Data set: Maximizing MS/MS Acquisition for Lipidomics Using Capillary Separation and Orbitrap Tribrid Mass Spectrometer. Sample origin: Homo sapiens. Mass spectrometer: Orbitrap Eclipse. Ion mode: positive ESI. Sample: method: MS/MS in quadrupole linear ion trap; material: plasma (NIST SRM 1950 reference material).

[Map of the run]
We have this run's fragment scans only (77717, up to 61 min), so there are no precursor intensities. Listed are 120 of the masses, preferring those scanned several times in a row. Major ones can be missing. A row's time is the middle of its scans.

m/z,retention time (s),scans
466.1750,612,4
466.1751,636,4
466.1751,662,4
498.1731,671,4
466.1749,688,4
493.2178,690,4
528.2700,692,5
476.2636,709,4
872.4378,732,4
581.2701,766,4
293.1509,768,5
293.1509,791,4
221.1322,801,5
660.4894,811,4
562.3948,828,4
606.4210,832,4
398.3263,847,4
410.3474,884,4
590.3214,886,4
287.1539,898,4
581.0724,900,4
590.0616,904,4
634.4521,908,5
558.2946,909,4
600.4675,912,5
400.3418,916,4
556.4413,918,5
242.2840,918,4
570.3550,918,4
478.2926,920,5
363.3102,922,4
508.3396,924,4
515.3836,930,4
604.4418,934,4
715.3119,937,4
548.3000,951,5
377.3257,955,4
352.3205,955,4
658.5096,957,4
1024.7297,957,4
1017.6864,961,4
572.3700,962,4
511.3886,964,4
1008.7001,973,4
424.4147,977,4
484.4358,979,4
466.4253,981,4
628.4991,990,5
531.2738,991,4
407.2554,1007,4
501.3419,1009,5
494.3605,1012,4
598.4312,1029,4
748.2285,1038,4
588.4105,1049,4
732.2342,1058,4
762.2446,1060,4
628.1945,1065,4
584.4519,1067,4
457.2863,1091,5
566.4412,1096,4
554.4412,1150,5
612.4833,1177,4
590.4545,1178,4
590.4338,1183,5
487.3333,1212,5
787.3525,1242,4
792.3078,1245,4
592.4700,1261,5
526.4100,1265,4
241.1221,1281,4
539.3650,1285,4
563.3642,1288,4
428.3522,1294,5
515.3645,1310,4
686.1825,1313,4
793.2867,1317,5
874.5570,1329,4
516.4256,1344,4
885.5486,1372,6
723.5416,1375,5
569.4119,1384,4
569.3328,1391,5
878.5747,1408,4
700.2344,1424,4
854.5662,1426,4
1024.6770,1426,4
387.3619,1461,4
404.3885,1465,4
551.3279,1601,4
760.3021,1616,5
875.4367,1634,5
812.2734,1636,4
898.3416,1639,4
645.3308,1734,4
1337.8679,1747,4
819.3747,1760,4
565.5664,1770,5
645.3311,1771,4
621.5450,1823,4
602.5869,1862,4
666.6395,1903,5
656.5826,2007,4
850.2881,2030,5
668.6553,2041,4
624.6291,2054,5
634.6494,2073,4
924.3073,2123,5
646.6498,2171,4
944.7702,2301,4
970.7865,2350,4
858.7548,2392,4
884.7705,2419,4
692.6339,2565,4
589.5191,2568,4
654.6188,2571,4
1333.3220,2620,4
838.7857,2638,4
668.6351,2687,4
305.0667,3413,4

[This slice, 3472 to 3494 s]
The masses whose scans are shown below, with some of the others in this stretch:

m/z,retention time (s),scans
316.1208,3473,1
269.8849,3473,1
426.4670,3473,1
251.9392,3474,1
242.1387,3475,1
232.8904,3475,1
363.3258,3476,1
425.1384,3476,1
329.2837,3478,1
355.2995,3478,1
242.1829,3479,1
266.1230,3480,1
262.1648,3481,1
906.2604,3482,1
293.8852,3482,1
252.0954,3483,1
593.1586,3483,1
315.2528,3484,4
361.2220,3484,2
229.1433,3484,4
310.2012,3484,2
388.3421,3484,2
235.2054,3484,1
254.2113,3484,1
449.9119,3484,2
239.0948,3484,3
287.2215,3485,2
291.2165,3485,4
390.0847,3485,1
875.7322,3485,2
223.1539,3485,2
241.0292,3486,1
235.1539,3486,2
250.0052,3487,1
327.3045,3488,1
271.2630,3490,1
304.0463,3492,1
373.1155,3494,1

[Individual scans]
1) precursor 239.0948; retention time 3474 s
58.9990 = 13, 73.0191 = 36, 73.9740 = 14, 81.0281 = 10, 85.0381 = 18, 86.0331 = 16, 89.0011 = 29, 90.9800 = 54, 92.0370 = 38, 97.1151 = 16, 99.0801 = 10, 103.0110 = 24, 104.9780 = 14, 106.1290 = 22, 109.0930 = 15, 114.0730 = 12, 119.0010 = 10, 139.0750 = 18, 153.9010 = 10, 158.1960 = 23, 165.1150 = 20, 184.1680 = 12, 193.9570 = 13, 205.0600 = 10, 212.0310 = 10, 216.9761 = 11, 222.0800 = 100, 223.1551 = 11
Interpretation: No formula scored well. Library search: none.

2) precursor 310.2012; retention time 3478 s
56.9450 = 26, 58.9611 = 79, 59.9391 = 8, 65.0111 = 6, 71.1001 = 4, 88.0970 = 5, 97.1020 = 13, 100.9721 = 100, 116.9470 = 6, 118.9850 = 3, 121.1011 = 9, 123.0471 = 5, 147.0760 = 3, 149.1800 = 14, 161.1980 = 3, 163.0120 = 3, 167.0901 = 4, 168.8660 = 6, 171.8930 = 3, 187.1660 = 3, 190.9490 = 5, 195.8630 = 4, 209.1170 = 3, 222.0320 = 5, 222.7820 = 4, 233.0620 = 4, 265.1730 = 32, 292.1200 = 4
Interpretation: Best ion formula, uncertain: C17H28NO4+. Much of the strong signal is not assigned to this ion.

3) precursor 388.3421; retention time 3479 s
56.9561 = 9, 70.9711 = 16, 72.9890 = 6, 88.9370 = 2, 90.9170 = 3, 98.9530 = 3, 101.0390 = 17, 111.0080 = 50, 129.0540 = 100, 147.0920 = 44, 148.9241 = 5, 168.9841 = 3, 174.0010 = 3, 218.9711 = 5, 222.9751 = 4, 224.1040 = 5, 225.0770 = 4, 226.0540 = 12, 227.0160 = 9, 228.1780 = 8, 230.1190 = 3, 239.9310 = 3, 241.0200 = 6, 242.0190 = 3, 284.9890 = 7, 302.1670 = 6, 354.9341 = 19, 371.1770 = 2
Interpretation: Best ion formula, uncertain: C22H46NO4+.

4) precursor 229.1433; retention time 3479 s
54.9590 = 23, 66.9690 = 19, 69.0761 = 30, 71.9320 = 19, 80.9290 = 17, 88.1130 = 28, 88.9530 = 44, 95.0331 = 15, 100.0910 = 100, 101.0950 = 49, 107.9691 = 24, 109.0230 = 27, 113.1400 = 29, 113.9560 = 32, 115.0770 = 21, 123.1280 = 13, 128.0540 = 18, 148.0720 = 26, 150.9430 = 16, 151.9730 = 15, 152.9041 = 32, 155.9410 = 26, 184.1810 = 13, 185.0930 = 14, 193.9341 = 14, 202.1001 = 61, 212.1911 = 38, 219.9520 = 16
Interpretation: Best ion formula, uncertain: C12H21O4+. Another ion of the same compound would help confirm this. Much of the strong signal is not assigned to this ion.

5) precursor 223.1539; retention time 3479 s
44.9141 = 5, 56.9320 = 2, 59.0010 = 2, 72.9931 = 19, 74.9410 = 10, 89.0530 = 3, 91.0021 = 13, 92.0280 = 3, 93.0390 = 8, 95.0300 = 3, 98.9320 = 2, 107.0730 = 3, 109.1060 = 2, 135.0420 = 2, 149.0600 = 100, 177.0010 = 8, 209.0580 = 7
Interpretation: Best ion formula, uncertain: C10H23O5+. Much of the strong signal is not assigned to this ion.

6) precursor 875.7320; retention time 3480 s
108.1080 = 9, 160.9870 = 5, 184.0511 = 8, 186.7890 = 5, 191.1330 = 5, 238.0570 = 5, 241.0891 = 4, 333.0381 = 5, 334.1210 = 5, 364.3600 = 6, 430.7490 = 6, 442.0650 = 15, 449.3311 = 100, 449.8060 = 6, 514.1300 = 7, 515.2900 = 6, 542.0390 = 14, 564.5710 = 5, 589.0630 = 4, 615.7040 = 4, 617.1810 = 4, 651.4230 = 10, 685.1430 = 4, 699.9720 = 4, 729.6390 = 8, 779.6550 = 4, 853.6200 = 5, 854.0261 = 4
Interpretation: Best ion formula, uncertain: C52H100NaO8+. Another ion of the same compound would help confirm this. Much of the strong signal is not assigned to this ion.

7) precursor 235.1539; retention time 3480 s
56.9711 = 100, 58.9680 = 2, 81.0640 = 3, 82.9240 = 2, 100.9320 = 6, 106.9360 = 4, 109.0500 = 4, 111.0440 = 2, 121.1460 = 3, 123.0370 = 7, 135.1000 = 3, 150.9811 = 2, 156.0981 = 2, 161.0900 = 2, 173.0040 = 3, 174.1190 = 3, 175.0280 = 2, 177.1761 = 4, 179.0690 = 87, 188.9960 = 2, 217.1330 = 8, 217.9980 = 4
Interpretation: Ion formula C11H23O5+; adduct and structure open. A better scan would help confirm this.

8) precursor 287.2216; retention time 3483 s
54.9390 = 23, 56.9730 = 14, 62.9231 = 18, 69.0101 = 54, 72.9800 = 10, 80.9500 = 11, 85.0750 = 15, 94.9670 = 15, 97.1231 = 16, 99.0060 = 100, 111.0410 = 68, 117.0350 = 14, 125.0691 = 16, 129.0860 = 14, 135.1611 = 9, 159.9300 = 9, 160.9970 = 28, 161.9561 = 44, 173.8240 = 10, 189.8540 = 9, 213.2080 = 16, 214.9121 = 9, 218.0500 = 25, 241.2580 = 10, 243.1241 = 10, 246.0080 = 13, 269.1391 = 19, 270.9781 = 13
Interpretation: Best ion formula, uncertain: C16H31O4+. Much of the strong signal is not assigned to this ion.

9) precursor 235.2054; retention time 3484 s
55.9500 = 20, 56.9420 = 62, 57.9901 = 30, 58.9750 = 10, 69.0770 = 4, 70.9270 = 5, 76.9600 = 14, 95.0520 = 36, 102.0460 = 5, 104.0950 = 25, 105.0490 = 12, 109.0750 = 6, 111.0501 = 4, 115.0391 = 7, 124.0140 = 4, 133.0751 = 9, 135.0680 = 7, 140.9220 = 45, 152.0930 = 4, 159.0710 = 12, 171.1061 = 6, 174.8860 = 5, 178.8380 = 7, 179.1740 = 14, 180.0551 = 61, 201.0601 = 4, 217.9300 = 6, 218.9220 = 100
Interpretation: No formula scored well. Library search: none.

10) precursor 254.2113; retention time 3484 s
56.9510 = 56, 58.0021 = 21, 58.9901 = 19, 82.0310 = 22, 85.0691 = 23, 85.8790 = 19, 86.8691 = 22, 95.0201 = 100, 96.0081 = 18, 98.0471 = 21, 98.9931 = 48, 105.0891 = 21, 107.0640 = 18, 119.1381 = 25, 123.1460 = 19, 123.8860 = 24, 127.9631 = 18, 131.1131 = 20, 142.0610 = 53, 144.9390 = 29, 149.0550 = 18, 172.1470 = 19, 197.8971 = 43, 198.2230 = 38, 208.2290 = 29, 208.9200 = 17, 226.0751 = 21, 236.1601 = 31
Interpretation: Best ion formula, uncertain: C15H28NO2+. Much of the strong signal is not assigned to this ion.

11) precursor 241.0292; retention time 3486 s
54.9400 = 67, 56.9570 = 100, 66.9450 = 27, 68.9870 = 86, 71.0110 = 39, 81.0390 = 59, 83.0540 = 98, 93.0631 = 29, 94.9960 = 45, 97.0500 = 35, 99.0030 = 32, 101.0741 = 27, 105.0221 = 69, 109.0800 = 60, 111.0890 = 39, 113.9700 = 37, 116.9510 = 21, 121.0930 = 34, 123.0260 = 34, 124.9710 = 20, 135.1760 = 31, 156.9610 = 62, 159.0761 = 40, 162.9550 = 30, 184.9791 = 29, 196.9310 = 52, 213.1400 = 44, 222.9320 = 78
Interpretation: No formula scored well. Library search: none.

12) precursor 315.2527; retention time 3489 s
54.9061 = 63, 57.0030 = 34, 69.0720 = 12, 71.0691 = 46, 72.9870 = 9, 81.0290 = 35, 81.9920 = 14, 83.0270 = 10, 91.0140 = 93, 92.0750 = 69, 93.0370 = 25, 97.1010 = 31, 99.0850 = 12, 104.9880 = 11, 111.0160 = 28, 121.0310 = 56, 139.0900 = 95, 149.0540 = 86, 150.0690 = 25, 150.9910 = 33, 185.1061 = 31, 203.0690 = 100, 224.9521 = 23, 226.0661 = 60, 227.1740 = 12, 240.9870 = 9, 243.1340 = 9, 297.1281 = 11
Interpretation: No formula scored well. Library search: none.

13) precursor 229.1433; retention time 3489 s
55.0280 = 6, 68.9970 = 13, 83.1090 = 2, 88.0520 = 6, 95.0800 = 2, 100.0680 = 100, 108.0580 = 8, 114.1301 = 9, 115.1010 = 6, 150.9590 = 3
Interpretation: Best ion formula, uncertain: C12H21O4+. Another ion of the same compound would help confirm this. Much of the strong signal is not assigned to this ion.

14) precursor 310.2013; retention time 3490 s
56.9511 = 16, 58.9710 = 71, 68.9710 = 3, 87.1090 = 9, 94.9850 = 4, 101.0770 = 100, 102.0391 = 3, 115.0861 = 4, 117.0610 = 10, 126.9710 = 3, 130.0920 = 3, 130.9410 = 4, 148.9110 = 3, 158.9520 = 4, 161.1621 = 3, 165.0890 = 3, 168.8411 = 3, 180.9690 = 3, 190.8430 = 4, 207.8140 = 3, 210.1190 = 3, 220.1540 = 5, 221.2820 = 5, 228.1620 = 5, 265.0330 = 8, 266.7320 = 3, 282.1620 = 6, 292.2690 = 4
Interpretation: Best ion formula, uncertain: C17H28NO4+. Much of the strong signal is not assigned to this ion.

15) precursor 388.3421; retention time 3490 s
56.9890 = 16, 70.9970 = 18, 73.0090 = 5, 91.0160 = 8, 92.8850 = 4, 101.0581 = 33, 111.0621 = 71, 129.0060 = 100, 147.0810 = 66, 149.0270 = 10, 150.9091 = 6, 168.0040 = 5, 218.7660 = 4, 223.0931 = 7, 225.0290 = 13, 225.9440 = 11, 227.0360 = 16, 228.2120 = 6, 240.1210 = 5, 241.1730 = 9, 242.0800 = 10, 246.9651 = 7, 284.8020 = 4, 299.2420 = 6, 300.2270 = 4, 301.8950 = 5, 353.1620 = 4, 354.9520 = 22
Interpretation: Best ion formula, uncertain: C22H46NO4+. Much of the strong signal is not assigned to this ion.

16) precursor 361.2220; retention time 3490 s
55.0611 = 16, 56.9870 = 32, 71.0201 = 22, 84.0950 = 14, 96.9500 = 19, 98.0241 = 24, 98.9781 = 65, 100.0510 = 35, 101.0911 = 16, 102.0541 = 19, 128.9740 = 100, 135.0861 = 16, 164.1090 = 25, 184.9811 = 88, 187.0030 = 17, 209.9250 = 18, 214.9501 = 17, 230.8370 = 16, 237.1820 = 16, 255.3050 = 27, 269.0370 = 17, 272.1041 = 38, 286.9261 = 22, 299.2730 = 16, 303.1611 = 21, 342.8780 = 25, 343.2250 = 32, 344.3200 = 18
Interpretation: No formula scored well. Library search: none.

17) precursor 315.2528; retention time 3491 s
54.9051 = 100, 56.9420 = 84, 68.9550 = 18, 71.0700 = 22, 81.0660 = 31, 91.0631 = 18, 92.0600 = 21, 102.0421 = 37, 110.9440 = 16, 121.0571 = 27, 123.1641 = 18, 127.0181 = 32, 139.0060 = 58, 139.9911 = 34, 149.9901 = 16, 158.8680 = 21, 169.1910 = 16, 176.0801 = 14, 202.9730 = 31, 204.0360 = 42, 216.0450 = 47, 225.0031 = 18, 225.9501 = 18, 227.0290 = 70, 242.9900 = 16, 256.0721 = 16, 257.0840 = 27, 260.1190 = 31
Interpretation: Best ion formula, uncertain: C18H35O4+. Much of the strong signal is not assigned to this ion.

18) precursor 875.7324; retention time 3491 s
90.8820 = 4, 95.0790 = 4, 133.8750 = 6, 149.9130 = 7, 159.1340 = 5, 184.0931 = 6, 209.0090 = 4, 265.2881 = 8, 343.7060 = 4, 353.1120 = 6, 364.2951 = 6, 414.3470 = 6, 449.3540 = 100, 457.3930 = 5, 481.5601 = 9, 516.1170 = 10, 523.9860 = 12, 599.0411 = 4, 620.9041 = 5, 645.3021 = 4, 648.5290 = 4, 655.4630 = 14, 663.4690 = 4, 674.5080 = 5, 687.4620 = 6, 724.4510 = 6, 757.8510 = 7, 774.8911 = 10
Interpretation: Best ion formula, uncertain: C52H100NaO8+. Another ion of the same compound would help confirm this. Much of the strong signal is not assigned to this ion.

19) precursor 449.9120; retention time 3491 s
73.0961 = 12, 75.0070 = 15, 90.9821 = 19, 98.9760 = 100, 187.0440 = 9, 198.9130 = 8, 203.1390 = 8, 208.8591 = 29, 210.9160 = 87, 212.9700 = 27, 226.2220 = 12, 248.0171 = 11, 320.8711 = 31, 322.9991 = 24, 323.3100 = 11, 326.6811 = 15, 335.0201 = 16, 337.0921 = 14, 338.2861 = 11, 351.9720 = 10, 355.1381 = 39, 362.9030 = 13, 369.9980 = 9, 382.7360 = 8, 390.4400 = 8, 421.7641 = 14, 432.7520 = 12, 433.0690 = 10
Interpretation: No formula scored well. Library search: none.

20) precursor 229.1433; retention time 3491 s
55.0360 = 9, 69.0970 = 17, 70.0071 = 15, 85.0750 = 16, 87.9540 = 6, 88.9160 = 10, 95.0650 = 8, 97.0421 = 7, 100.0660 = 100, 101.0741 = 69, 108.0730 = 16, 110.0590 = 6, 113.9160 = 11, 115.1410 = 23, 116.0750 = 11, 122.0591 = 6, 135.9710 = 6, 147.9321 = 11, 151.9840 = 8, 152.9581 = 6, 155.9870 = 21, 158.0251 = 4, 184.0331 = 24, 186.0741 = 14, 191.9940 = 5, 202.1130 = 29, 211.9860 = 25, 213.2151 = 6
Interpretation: Best ion formula, uncertain: C12H21O4+. Another ion of the same compound would help confirm this. Much of the strong signal is not assigned to this ion.

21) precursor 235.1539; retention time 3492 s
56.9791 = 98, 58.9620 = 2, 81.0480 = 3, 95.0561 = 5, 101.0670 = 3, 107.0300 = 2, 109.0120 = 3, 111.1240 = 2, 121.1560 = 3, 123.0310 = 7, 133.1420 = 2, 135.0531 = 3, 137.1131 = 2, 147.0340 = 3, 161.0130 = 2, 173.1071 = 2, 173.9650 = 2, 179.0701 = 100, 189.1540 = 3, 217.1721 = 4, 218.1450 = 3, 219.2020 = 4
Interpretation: Ion formula C11H23O5+; adduct and structure open. A better scan would help confirm this.

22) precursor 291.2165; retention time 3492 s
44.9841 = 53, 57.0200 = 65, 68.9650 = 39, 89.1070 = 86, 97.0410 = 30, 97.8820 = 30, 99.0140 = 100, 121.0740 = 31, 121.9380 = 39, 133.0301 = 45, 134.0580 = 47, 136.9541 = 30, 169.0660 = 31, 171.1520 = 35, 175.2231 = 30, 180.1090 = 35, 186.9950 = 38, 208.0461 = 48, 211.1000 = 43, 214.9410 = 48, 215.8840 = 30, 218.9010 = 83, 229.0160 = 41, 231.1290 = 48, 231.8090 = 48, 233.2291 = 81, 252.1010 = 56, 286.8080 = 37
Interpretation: No formula scored well. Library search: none.

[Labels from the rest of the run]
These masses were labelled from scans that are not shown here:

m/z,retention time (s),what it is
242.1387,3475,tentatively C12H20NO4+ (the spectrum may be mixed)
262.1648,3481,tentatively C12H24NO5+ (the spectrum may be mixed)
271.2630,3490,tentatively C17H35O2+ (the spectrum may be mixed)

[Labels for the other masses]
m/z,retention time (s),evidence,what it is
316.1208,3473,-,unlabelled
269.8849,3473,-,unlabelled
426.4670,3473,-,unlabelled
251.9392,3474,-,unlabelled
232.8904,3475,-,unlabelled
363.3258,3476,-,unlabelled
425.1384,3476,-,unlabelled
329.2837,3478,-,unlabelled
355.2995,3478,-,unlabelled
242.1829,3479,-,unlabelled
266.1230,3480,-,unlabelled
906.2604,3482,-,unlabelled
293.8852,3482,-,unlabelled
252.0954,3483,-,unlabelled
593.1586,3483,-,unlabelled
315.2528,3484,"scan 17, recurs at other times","tentatively C18H35O4+ (the spectrum may be mixed) (perhaps background, or a peak's tail)"
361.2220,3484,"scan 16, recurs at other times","unlabelled (perhaps background, or a peak's tail)"
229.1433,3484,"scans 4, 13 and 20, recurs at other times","tentatively C12H21O4+ (the spectrum may be mixed) (perhaps background, or a peak's tail)"
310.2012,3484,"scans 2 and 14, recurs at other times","tentatively C17H28NO4+ (the spectrum may be mixed) (perhaps background, or a peak's tail)"
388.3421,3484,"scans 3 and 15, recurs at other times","tentatively C22H46NO4+ (perhaps background, or a peak's tail)"
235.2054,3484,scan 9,unlabelled
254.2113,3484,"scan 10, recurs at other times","tentatively C15H28NO2+ (the spectrum may be mixed) (perhaps background, or a peak's tail)"
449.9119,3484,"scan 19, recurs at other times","unlabelled (perhaps background, or a peak's tail)"
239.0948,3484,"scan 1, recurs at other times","unlabelled (perhaps background, or a peak's tail)"
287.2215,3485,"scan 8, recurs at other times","tentatively C16H31O4+ (the spectrum may be mixed) (perhaps background, or a peak's tail)"
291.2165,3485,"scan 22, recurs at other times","unlabelled (perhaps background, or a peak's tail)"
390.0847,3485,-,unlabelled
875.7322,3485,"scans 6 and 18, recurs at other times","tentatively C52H100NaO8+ (the spectrum may be mixed) (perhaps background, or a peak's tail)"
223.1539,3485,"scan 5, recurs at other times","tentatively C10H23O5+ (the spectrum may be mixed) (perhaps background, or a peak's tail)"
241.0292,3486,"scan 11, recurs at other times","unlabelled (perhaps background, or a peak's tail)"
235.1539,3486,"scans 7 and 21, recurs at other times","probably C11H23O5+ (perhaps background, or a peak's tail)"
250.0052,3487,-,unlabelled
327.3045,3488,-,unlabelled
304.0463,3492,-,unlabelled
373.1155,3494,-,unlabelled